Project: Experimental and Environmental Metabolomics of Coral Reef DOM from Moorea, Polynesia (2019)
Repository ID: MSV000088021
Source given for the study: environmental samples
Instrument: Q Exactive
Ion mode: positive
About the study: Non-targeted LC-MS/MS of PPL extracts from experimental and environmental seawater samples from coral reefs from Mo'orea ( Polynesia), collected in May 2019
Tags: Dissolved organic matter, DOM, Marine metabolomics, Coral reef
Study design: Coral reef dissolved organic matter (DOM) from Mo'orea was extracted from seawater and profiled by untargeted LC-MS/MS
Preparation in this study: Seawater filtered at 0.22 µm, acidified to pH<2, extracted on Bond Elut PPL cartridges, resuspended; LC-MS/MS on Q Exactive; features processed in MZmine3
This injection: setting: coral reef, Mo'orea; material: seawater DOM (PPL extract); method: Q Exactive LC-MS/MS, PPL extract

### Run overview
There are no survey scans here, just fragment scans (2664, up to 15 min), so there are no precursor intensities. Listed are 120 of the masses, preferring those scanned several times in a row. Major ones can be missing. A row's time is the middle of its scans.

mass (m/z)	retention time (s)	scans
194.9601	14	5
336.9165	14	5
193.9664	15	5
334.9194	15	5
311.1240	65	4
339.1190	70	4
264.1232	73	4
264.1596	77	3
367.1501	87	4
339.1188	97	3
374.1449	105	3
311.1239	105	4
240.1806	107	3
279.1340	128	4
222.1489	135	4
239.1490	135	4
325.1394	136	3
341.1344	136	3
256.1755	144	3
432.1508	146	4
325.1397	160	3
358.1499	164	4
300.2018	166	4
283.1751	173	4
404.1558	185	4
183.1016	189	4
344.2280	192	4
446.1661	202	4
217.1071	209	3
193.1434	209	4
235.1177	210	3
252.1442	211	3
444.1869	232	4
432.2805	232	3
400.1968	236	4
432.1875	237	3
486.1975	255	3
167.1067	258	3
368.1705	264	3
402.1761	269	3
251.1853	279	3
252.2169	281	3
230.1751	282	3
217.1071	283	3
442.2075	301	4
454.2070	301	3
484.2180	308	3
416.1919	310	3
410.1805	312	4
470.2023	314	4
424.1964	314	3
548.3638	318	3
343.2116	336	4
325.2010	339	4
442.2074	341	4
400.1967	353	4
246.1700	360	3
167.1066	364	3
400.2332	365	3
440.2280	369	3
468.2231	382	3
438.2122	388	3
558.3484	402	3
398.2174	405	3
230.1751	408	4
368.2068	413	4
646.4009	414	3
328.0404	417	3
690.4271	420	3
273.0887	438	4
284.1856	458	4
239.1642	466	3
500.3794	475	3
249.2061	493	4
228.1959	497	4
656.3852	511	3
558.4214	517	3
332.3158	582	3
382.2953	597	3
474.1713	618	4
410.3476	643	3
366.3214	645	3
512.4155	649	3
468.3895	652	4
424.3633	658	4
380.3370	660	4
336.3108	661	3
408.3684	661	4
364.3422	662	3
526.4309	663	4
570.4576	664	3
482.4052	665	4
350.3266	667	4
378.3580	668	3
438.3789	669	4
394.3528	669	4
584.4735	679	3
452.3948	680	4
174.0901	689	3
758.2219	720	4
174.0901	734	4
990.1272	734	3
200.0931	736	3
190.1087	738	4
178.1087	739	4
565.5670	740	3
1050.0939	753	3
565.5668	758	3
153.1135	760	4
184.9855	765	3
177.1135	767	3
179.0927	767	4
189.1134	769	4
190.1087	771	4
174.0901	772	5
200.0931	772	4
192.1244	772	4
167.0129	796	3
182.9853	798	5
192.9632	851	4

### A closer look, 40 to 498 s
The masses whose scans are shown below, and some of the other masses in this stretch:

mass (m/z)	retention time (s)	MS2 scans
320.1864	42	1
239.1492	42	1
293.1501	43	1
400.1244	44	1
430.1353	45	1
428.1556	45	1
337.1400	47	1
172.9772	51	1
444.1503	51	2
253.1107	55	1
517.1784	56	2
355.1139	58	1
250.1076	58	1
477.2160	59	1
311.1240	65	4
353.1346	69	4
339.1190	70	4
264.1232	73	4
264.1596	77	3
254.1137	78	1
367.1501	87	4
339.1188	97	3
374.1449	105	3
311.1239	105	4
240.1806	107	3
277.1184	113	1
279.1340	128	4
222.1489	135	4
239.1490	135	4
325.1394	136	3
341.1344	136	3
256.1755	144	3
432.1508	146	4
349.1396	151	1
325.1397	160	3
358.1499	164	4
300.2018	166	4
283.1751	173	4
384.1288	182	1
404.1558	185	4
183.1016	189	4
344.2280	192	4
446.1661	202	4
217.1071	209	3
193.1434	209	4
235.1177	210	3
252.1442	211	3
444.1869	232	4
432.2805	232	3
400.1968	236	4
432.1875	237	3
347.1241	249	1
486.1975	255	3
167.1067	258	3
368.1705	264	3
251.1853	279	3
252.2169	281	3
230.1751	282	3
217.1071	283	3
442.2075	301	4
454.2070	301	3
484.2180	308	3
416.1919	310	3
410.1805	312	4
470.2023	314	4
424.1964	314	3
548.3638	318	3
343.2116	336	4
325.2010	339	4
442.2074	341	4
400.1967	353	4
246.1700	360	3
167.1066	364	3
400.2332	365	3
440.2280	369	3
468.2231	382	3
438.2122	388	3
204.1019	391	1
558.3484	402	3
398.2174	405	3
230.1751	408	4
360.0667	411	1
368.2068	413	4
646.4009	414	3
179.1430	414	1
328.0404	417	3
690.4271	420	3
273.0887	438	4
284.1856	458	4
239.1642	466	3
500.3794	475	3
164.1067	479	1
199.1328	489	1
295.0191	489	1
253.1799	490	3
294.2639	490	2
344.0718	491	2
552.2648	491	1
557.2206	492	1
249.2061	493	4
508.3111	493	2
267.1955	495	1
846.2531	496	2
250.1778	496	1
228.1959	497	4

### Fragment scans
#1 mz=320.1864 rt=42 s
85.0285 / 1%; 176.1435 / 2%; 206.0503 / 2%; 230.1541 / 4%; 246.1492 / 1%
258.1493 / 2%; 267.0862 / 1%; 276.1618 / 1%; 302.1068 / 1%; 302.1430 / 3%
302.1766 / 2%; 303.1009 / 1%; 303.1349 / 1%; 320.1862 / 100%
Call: Ion C18H26NO4+, likely [M+H]+ of C18H25NO4; structure open.
Assigned peaks: 320.1862 C18H26NO4+ precursor; 258.1493 C16H20NO2+; 246.1492 C15H20NO2+; 230.1541 C15H20NO+; 176.1435 C12H18N+; 85.0285 C4H5O2+
Structure candidates for C18H25NO4 [M+H]+, most likely first: CC1=CC2(CCCCN3C(C4CC(C)C(=O)O4)CCC32)OC1=O, p=0.11; none of these, p=0.89

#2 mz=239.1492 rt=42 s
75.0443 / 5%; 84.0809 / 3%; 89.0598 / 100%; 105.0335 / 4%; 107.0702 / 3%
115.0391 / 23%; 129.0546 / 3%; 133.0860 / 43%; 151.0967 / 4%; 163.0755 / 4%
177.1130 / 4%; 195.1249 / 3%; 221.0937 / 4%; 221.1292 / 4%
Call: [M+H]+ of C10H22O6, probably pentaethylene glycol, OCCOCCOCCOCCOCCO. Class: Organooxygen compounds.
Assigned peaks: 133.0860 C6H13O3+ (*CCOCCOCCO); 115.0391 C5H7O3+; 105.0335 C7H5O+; 89.0598 C4H9O2+ (*CCOCCO); 75.0443 C3H7O2+
Structure candidates for C10H22O6 [M+H]+, most likely first: pentaethylene glycol, OCCOCCOCCOCCOCCO, p=0.86; none of these, p=0.14

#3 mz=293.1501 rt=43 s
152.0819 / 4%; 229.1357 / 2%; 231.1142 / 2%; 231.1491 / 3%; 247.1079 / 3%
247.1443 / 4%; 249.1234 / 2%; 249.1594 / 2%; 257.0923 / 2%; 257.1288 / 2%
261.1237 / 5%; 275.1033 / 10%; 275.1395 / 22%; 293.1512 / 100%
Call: Ion C15H21N2O4+, likely [M+H]+ of C15H20N2O4; structure open. This scan alone may not settle the call.
Assigned peaks: 293.1512 C15H21N2O4+ precursor; 275.1395 C15H19N2O3+; 261.1237 C14H17N2O3+; 257.1288 C15H17N2O2+; 249.1594 C14H21N2O2+; 249.1234 C13H17N2O3+; 247.1443 C14H19N2O2+; 247.1079 C13H15N2O3+; 231.1491 C14H19N2O+

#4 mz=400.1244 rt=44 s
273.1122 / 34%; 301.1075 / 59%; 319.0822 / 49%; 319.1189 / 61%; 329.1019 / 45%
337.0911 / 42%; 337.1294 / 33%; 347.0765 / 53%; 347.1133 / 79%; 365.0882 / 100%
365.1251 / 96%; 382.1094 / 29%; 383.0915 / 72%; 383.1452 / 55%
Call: Tentative composition C17H22NO10+.

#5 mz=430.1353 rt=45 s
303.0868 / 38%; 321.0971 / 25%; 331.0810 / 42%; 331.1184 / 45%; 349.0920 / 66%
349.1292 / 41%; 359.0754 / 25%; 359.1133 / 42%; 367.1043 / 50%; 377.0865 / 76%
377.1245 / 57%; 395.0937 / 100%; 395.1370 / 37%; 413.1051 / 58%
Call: Ion C18H24NO11+, likely [M+NH4]+ of C18H20O11; structure open.
Assigned peaks: 377.0865 C18H17O9+; 359.0754 C18H15O8+; 349.0920 C17H17O8+; 331.0810 C17H15O7+; 321.0971 C16H17O7+; 303.0868 C16H15O6+

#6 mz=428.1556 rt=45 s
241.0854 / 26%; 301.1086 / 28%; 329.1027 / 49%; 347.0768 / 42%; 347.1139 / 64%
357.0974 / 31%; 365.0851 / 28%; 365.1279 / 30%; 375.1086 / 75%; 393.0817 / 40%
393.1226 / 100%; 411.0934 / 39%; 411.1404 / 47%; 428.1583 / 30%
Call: Ion C19H26NO10+, likely [M+NH4]+ of C19H22O10; structure open.

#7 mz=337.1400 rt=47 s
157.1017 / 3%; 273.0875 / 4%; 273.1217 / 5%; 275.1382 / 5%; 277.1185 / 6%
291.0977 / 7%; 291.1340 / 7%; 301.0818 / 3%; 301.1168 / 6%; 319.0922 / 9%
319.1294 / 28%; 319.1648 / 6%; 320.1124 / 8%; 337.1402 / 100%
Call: Ion C16H21N2O6+, likely [M+H]+ of C16H20N2O6; structure open.
Assigned peaks: 337.1402 C16H21N2O6+ precursor; 320.1124 C16H18NO6+; 319.1294 C16H19N2O5+; 291.1340 C15H19N2O4+; 291.0977 C14H15N2O5+; 277.1185 C14H17N2O4+; 275.1382 C15H19N2O3+; 273.1217 C12H19NO6+•; 273.0875 C14H13N2O4+; 157.1017 C12H13+

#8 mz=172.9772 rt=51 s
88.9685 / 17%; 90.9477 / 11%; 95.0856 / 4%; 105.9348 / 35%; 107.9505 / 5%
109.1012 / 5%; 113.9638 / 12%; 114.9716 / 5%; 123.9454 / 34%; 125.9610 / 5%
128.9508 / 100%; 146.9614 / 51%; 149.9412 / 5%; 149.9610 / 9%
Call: Likely inorganic or metal-containing ion.

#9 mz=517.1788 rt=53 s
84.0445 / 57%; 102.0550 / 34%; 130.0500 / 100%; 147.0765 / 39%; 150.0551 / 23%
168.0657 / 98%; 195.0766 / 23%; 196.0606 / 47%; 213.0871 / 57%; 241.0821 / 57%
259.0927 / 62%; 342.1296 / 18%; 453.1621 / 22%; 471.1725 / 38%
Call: Tentative composition C20H29N4O12+. Class: Carboxylic acids and derivatives.
Assigned peaks: 471.1725 C19H27N4O10+; 453.1621 C19H25N4O9+; 342.1296 C14H20N3O7+; 259.0927 C10H15N2O6+; 241.0821 C10H13N2O5+; 213.0871 C9H13N2O4+; 196.0606 C9H10NO4+; 195.0766 C9H11N2O3+; 168.0657 C8H10NO3+; 150.0551 C8H8NO2+; 147.0765 C5H11N2O3+; 130.0500 C5H8NO3+; 102.0550 C4H8NO2+; 84.0445 C4H6NO+

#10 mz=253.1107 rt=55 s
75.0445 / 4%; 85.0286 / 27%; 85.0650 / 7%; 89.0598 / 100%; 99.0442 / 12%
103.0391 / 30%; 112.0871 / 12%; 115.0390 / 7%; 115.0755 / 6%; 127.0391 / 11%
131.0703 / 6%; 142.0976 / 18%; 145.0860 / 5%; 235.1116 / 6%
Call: Fragments with one fitting formula: 145.0860 C7H13O3+, 142.0976 C6H12N3O+, 131.0703 C6H11O3+, 115.0755 C6H11O2+, 112.0871 C5H10N3+, 103.0391 C4H7O3+, 89.0598 C4H9O2+, 85.0650 C5H9O+. Often a marker: 89.0598 (polyethylene glycol unit); isomers are possible. Candidate ion formulas, none certain: C10H21O5S+ 0.11. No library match.

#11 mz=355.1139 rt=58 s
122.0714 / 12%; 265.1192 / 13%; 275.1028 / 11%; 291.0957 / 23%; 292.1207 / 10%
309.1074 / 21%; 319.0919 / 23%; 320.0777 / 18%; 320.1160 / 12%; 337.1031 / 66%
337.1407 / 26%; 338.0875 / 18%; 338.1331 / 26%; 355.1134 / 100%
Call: Ion C15H19N2O8+, likely [M+H]+ of C15H18N2O8; structure open.
Assigned peaks: 355.1134 C15H19N2O8+ precursor; 338.0875 C15H16NO8+; 337.1031 C15H17N2O7+; 319.0919 C15H15N2O6+; 309.1074 C14H17N2O6+; 291.0957 C11H17NO8+•; 275.1028 C14H15N2O4+; 265.1192 C13H17N2O4+

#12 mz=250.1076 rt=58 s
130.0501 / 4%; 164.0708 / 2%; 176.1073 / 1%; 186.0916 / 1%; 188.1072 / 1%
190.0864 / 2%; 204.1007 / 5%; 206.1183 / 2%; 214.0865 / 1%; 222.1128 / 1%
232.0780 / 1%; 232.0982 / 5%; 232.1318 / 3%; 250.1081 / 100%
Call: The ion is C13H16NO4+.
Assigned peaks: 250.1081 C13H16NO4+ precursor; 222.1128 C12H16NO3+; 214.0865 C13H12NO2+; 206.1183 C12H16NO2+; 190.0864 C11H12NO2+; 188.1072 C12H14NO+; 186.0916 C12H12NO+; 176.1073 C11H14NO+; 164.0708 C9H10NO2+; 130.0501 C5H8NO3+

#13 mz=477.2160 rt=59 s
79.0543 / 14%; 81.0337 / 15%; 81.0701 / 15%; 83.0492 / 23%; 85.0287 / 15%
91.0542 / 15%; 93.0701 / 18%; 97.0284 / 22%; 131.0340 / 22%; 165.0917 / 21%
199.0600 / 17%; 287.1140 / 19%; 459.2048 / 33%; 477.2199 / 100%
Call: Losses from the precursor: H2O to 459.2048. Fragments with one fitting formula: 131.0340 C5H7O4+, 97.0284 C5H5O2+, 93.0701 C7H9+, 91.0542 C7H7+, 85.0287 C4H5O2+, 83.0492 C5H7O+, 81.0701 C6H9+, 81.0337 C5H5O+, 79.0543 C6H7+. Often a marker: 91.0542 (benzyl or tropylium); isomers are possible. No formula scored well. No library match.

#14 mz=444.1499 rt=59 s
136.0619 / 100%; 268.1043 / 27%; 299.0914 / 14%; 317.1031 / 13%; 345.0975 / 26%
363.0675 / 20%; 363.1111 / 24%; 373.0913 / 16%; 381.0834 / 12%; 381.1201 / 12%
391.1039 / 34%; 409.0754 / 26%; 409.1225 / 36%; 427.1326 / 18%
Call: The ion is C19H26NO11+. This scan alone may not settle the call.

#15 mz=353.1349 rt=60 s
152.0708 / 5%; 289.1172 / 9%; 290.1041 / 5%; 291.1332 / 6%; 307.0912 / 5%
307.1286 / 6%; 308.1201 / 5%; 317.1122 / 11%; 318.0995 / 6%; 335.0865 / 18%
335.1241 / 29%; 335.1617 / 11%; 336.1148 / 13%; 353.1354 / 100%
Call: The ion is C16H21N2O7+. This scan alone may not settle the call.

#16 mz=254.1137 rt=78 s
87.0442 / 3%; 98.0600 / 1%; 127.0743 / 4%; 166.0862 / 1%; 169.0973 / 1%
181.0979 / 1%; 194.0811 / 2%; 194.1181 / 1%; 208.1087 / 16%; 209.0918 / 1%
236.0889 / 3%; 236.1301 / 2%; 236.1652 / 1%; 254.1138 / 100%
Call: Tentative composition C11H16N3O4+.
Assigned peaks: 254.1138 C11H16N3O4+ precursor; 209.0918 C10H13N2O3+; 208.1087 C10H14N3O2+; 194.0811 C10H12NO3+; 181.0979 C9H13N2O2+; 169.0973 C8H13N2O2+; 166.0862 C9H12NO2+; 98.0600 C5H8NO+; 87.0442 C4H7O2+

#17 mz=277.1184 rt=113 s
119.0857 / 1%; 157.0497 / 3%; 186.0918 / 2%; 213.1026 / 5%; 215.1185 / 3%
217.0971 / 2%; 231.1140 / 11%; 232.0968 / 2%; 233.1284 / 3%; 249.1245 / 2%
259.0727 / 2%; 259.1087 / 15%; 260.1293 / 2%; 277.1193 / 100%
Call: The ion is C14H17N2O4+.
Assigned peaks: 277.1193 C14H17N2O4+ precursor; 259.1087 C14H15N2O3+; 233.1284 C13H17N2O2+; 232.0968 C13H14NO3+; 217.0971 C12H13N2O2+; 215.1185 C13H15N2O+; 213.1026 C13H13N2O+; 186.0918 C12H12NO+; 157.0497 C7H9O4+; 119.0857 C9H11+

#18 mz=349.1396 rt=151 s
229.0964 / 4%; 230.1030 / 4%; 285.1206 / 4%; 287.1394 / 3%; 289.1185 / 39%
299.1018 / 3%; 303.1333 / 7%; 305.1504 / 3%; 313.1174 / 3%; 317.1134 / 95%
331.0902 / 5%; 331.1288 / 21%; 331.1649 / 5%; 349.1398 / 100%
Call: Ion C17H21N2O6+, likely [M+H]+ of C17H20N2O6; structure open.
Assigned peaks: 349.1398 C17H21N2O6+ precursor; 331.1288 C17H19N2O5+; 317.1134 C16H17N2O5+; 303.1333 C16H19N2O4+; 289.1185 C15H17N2O4+; 230.1030 C10H16NO5+

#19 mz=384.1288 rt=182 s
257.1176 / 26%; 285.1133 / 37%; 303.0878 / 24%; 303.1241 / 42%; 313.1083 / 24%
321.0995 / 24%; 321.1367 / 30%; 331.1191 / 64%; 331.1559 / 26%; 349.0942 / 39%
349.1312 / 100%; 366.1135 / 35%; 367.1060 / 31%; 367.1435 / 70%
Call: Tentative composition C17H22NO9+. Another ion of the same compound would help confirm this.

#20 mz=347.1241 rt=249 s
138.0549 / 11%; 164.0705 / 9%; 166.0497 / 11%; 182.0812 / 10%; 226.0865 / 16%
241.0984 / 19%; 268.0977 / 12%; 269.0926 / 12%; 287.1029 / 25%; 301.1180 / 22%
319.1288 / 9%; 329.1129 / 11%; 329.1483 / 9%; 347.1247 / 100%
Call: The ion is C17H19N2O6+.
Assigned peaks: 347.1247 C17H19N2O6+ precursor; 329.1129 C17H17N2O5+; 319.1288 C16H19N2O5+; 301.1180 C16H17N2O4+; 287.1029 C15H15N2O4+; 269.0926 C15H13N2O3+; 268.0977 C16H14NO3+; 226.0865 C14H12NO2+; 182.0812 C9H12NO3+; 166.0497 C8H8NO3+; 164.0705 C9H10NO2+; 138.0549 C7H8NO2+
Structure candidates for C17H18N2O6 [M+H]+, most likely first: O=Cc1cc(CCC(=O)O)c(Cc2[nH]c(C=O)cc2CCC(=O)O)[nH]1, p=0.15; none of these, p=0.85

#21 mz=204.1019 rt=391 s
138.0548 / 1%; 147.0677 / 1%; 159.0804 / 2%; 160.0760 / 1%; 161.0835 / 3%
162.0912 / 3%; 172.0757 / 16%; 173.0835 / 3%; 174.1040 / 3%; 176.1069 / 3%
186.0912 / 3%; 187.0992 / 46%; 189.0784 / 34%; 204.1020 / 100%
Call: The ion is C12H14NO2+.
Assigned peaks: 204.1020 C12H14NO2+ precursor; 189.0784 C11H11NO2+•; 187.0992 C12H13NO+•; 186.0912 C12H12NO+; 176.1069 C11H14NO+; 172.0757 C11H10NO+; 162.0912 C10H12NO+

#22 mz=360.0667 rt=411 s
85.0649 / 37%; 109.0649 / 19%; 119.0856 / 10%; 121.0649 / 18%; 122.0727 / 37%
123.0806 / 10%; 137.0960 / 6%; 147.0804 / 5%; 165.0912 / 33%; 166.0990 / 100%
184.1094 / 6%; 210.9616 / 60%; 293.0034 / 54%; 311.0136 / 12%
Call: Fragments with one fitting formula: 137.0960 C9H13O+, 123.0806 C8H11O+, 121.0649 C8H9O+, 119.0856 C9H11+, 109.0649 C7H9O+, 85.0649 C5H9O+. Candidate ion formulas, none certain: C16H19KNO4S+ 0.12. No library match.

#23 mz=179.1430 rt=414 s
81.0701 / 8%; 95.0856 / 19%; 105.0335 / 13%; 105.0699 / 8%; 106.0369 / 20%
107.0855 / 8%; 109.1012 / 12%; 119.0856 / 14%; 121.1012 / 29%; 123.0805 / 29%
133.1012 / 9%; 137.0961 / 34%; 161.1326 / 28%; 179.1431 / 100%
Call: The ion is C12H19O+.
Assigned peaks: 179.1431 C12H19O+ precursor; 161.1326 C12H17+; 137.0961 C9H13O+; 133.1012 C10H13+; 123.0805 C8H11O+; 121.1012 C9H13+; 119.0856 C9H11+; 109.1012 C8H13+; 107.0855 C8H11+; 105.0699 C8H9+; 95.0856 C7H11+; 81.0701 C6H9+

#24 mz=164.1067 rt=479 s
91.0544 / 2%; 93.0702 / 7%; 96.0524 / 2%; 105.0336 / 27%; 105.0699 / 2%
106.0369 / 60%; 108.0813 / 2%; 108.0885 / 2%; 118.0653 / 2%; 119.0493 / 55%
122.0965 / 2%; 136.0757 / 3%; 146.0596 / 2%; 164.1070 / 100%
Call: The ion is C10H14NO+. Class: Benzene and substituted derivatives.
Assigned peaks: 164.1070 C10H14NO+ precursor; 136.0757 C8H10NO+; 119.0493 C8H7O+; 105.0336 C7H5O+; 93.0702 C7H9+

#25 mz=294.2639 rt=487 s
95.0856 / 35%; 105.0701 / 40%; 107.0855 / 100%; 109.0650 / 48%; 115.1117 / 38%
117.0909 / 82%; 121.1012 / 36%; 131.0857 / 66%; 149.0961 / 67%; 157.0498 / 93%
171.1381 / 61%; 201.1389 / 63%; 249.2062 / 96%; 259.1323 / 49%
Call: Ion C15H36NO4+, likely [M+NH4]+ of C15H32O4; structure open.

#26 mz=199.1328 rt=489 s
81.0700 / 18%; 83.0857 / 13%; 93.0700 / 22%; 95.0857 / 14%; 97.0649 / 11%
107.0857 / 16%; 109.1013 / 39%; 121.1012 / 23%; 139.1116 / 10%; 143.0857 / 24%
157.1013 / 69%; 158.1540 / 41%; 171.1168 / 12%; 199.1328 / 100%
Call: Ion C11H19O3+, likely [M+H]+ of C11H18O3; structure open.
Assigned peaks: 199.1328 C11H19O3+ precursor; 139.1116 C9H15O+; 121.1012 C9H13+; 109.1013 C8H13+; 107.0857 C8H11+; 97.0649 C6H9O+; 95.0857 C7H11+; 93.0700 C7H9+; 83.0857 C6H11+; 81.0700 C6H9+

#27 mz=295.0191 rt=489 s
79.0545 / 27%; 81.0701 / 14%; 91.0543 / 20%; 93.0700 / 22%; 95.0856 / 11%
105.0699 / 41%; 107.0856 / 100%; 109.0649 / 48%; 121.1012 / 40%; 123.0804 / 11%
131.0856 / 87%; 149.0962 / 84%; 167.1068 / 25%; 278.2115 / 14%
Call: Fragments with one fitting formula: 93.0700 C7H9+, 91.0543 C7H7+, 81.0701 C6H9+, 79.0545 C6H7+. Often a marker: 91.0543 (benzyl or tropylium); isomers are possible. No formula scored well. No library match.

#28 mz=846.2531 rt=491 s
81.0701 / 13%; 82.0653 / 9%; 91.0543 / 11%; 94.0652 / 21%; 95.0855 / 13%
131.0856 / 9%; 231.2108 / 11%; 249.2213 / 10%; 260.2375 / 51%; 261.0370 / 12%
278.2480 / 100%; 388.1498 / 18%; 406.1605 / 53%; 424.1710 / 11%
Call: Fragments with one fitting formula: 131.0856 C10H11+, 95.0855 C7H11+, 94.0652 C6H8N+, 91.0543 C7H7+, 82.0653 C5H8N+, 81.0701 C6H9+. No formula scored well. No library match.

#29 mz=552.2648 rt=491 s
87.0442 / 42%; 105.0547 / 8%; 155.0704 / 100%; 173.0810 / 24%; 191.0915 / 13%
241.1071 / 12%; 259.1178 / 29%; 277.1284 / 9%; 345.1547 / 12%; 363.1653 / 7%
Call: [M+NH4]+ of C24H38O13, probably CC(O)CC(=O)OC(C)CC(=O)OC(C)CC(=O)OC(C)CC(=O)OC(C)CC(=O)OC(C)CC(=O)O. Class: Carboxylic acids and derivatives.
Assigned peaks: 363.1653 C16H27O9+; 345.1547 C16H25O8+; 277.1284 C12H21O7+; 259.1178 C12H19O6+; 241.1071 C12H17O5+; 191.0915 C8H15O5+; 173.0810 C8H13O4+; 155.0704 C8H11O3+; 105.0547 C4H9O3+; 87.0442 C4H7O2+
Structure candidates for C24H38O13 [M+NH4]+, most likely first: CC(O)CC(=O)OC(C)CC(=O)OC(C)CC(=O)OC(C)CC(=O)OC(C)CC(=O)OC(C)CC(=O)O, p=0.76; none of these, p=0.24

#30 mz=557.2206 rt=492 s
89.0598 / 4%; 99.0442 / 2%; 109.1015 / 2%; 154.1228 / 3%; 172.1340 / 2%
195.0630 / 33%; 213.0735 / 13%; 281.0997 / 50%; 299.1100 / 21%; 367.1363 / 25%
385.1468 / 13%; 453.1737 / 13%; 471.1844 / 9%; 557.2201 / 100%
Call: Comes out with scan 29, and the two masses fit one molecule, C24H38O13, as [M+NH4]+ there and [M+Na]+ here. [M+Na]+ of C24H38O13, probably CC(O)CC(=O)OC(C)CC(=O)OC(C)CC(=O)OC(C)CC(=O)OC(C)CC(=O)OC(C)CC(=O)O. Class: Carboxylic acids and derivatives.
Assigned peaks: 557.2201 C24H38NaO13+ precursor; 471.1844 C20H32NaO11+; 453.1737 C20H30NaO10+; 385.1468 C16H26NaO9+; 367.1363 C16H24NaO8+; 299.1100 C12H20NaO7+; 281.0997 C12H18NaO6+; 213.0735 C8H14NaO5+; 195.0630 C8H12NaO4+; 109.1015 C8H13+; 99.0442 C5H7O2+; 89.0598 C4H9O2+
Structure candidates for C24H38O13 [M+Na]+, most likely first: CC(O)CC(=O)OC(C)CC(=O)OC(C)CC(=O)OC(C)CC(=O)OC(C)CC(=O)OC(C)CC(=O)O, p=0.78; none of these, p=0.22

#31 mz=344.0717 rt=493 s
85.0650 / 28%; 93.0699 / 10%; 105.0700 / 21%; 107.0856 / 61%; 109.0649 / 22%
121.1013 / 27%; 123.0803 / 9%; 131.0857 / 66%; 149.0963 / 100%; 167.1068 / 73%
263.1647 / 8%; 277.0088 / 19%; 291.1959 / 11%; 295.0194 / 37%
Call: Fragments with one fitting formula: 131.0857 C10H11+, 123.0803 C8H11O+, 121.1013 C9H13+, 109.0649 C7H9O+, 107.0856 C8H11+, 105.0700 C8H9+, 93.0699 C7H9+, 85.0650 C5H9O+. Candidate ion formulas, none certain: C15H19ClNO4S+ 0.11. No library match.

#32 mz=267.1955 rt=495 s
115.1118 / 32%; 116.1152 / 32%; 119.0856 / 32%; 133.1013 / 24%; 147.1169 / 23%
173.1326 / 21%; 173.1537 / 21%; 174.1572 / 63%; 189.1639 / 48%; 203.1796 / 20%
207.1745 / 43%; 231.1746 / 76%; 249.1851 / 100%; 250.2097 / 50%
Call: Ion C16H27O3+, likely [M+H]+ of C16H26O3; structure open.
Assigned peaks: 249.1851 C16H25O2+; 231.1746 C16H23O+; 207.1745 C14H23O+; 203.1796 C15H23+; 189.1639 C14H21+; 173.1537 C10H21O2+; 173.1326 C13H17+; 147.1169 C11H15+; 133.1013 C10H13+; 119.0856 C9H11+; 115.1118 C7H15O+

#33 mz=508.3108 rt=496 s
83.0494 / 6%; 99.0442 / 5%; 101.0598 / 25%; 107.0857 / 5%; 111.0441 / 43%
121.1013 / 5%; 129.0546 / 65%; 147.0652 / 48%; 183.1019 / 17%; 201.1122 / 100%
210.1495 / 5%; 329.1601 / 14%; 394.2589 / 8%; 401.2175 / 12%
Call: [M+NH4]+ of C24H42O10, probably O=C(CCCCC(=O)OCCCCOC(=O)CCCCC(=O)OCCCCO)OCCCCO. Class: Carboxylic acids and derivatives.
Assigned peaks: 394.2589 C22H36NO5+; 210.1495 C12H20NO2+; 201.1122 C10H17O4+ (*C(=O)CCCCC(=O)OCCCCO); 183.1019 C10H15O3+; 147.0652 C6H11O4+; 129.0546 C6H9O3+; 121.1013 C9H13+; 111.0441 C6H7O2+; 107.0857 C8H11+; 101.0598 C5H9O2+; 99.0442 C5H7O2+; 83.0494 C5H7O+
Structure candidates for C24H42O10 [M+NH4]+, most likely first: O=C(CCCCC(=O)OCCCCOC(=O)CCCCC(=O)OCCCCO)OCCCCO, p=0.76; none of these, p=0.24

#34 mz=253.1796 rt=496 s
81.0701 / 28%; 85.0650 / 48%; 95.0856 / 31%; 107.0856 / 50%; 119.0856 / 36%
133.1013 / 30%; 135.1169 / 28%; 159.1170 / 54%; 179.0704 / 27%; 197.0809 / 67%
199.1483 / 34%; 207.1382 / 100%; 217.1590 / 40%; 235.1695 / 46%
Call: Ion C15H25O3+, likely [M+H]+ of C15H24O3; structure open.
Assigned peaks: 235.1695 C15H23O2+; 217.1590 C15H21O+; 207.1382 C13H19O2+; 199.1483 C15H19+; 159.1170 C12H15+; 135.1169 C10H15+; 133.1013 C10H13+; 119.0856 C9H11+; 107.0856 C8H11+; 95.0856 C7H11+; 85.0650 C5H9O+; 81.0701 C6H9+

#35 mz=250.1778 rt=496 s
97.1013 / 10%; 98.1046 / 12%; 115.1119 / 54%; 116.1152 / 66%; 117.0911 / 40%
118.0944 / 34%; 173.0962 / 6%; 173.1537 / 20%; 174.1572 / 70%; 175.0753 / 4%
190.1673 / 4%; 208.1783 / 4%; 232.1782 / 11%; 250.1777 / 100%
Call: The ion is C13H25NNaO2+. Another ion of the same compound would help confirm this.

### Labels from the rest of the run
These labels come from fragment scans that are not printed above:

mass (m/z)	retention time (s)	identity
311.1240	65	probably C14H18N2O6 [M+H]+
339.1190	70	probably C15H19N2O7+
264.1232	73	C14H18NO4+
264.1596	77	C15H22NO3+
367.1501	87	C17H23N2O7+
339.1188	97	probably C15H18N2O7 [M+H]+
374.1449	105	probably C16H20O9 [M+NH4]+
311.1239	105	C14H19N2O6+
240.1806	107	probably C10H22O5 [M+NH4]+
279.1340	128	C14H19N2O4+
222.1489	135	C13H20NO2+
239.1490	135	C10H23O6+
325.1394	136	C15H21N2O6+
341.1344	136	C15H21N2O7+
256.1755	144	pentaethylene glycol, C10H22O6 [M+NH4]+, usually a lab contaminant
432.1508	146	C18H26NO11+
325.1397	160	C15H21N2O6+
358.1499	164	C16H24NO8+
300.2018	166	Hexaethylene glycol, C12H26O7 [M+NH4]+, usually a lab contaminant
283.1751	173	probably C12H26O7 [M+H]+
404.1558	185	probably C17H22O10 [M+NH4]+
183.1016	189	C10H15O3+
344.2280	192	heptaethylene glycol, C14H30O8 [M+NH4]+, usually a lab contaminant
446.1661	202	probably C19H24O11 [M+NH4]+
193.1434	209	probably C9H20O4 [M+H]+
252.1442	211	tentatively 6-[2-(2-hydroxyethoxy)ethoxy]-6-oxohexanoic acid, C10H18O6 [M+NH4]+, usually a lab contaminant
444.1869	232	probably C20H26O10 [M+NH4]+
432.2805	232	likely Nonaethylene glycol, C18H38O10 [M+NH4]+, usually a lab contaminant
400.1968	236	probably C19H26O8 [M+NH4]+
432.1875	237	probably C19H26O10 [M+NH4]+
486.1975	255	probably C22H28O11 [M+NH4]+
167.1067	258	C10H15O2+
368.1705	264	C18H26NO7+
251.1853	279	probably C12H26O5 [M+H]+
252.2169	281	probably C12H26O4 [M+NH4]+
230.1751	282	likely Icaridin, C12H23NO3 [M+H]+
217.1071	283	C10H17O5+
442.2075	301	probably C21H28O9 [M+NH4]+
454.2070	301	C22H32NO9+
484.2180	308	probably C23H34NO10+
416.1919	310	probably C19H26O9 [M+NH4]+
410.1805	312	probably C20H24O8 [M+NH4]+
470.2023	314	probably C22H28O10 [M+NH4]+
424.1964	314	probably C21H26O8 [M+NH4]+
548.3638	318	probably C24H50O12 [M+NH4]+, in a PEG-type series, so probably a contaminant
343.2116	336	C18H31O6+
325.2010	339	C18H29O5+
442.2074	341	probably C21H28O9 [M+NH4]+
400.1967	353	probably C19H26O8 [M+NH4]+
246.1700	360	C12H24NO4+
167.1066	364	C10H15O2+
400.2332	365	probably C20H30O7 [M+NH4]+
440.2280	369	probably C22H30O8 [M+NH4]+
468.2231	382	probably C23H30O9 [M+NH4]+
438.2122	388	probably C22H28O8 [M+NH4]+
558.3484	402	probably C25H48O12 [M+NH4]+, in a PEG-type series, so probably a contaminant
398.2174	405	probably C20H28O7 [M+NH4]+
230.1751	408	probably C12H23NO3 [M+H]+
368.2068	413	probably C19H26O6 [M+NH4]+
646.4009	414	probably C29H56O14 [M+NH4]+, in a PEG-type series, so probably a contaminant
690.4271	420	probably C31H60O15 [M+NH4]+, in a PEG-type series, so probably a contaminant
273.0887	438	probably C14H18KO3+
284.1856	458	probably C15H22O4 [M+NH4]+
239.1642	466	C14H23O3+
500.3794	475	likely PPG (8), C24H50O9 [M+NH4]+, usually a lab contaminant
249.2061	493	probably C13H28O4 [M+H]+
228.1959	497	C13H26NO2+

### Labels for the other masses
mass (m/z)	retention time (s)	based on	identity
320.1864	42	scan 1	probably C18H25NO4 [M+H]+
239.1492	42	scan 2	likely pentaethylene glycol, C10H22O6 [M+H]+, usually a lab contaminant
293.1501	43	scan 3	probably C15H20N2O4 [M+H]+
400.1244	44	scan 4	tentatively C17H22NO10+
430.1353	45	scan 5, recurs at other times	probably C18H20O11 [M+NH4]+ (perhaps background, or a peak's tail)
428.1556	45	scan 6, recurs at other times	probably C19H22O10 [M+NH4]+ (perhaps background, or a peak's tail)
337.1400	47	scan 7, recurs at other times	probably C16H20N2O6 [M+H]+ (perhaps background, or a peak's tail)
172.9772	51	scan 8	probably an inorganic or metal-containing ion
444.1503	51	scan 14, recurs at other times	probably C19H26NO11+ (perhaps background, or a peak's tail)
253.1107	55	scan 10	no label
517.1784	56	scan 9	tentatively C20H29N4O12+
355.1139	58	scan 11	probably C15H18N2O8 [M+H]+
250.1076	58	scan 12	C13H16NO4+
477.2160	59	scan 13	no label
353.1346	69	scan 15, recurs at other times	probably C16H21N2O7+ (perhaps background, or a peak's tail)
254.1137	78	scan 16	tentatively C11H16N3O4+
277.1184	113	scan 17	C14H17N2O4+
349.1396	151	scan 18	probably C17H20N2O6 [M+H]+
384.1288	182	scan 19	tentatively C17H22NO9+
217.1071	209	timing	probably [M+H-H2O]+ of the molecule that gives 252.1442 (C10H18O6), usually a lab contaminant
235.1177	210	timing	probably [M+H]+ of the molecule that gives 252.1442 (C10H18O6), usually a lab contaminant
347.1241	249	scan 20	C17H19N2O6+
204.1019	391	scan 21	C12H14NO2+
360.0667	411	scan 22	no label
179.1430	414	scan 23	C12H19O+
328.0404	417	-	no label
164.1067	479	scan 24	C10H14NO+
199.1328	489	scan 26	probably C11H18O3 [M+H]+
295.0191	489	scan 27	no label
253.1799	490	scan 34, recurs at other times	probably C15H24O3 [M+H]+ (perhaps background, or a peak's tail)
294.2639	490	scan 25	probably C15H32O4 [M+NH4]+
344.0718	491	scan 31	no label
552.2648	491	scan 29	likely CC(O)CC(=O)OC(C)CC(=O)OC(C)CC(=O)OC(C)CC(=O)OC(C)CC(=O)OC(C)CC(=O)O, C24H38O13 [M+NH4]+, usually a lab contaminant
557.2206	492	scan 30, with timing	probably [M+Na]+ of the molecule that gives 552.2648 (C24H38O13), usually a lab contaminant
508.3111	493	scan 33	likely O=C(CCCCC(=O)OCCCCOC(=O)CCCCC(=O)OCCCCO)OCCCCO, C24H42O10 [M+NH4]+, usually a lab contaminant
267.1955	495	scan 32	probably C16H26O3 [M+H]+
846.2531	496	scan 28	no label
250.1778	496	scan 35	probably C13H25NNaO2+

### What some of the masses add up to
- At 211 s, 3 masses probably come from one molecule, tentatively 6-[2-(2-hydroxyethoxy)ethoxy]-6-oxohexanoic acid (C10H18O6), usually a lab contaminant: 252.1442 [M+NH4]+, 235.1177 [M+H]+ and 217.1071 [M+H-H2O]+.
- At 491 s, 2 masses probably come from one molecule, likely CC(O)CC(=O)OC(C)CC(=O)OC(C)CC(=O)OC(C)CC(=O)OC(C)CC(=O)OC(C)CC(=O)O (C24H38O13), usually a lab contaminant: 552.2648 [M+NH4]+ and 557.2206 [M+Na]+.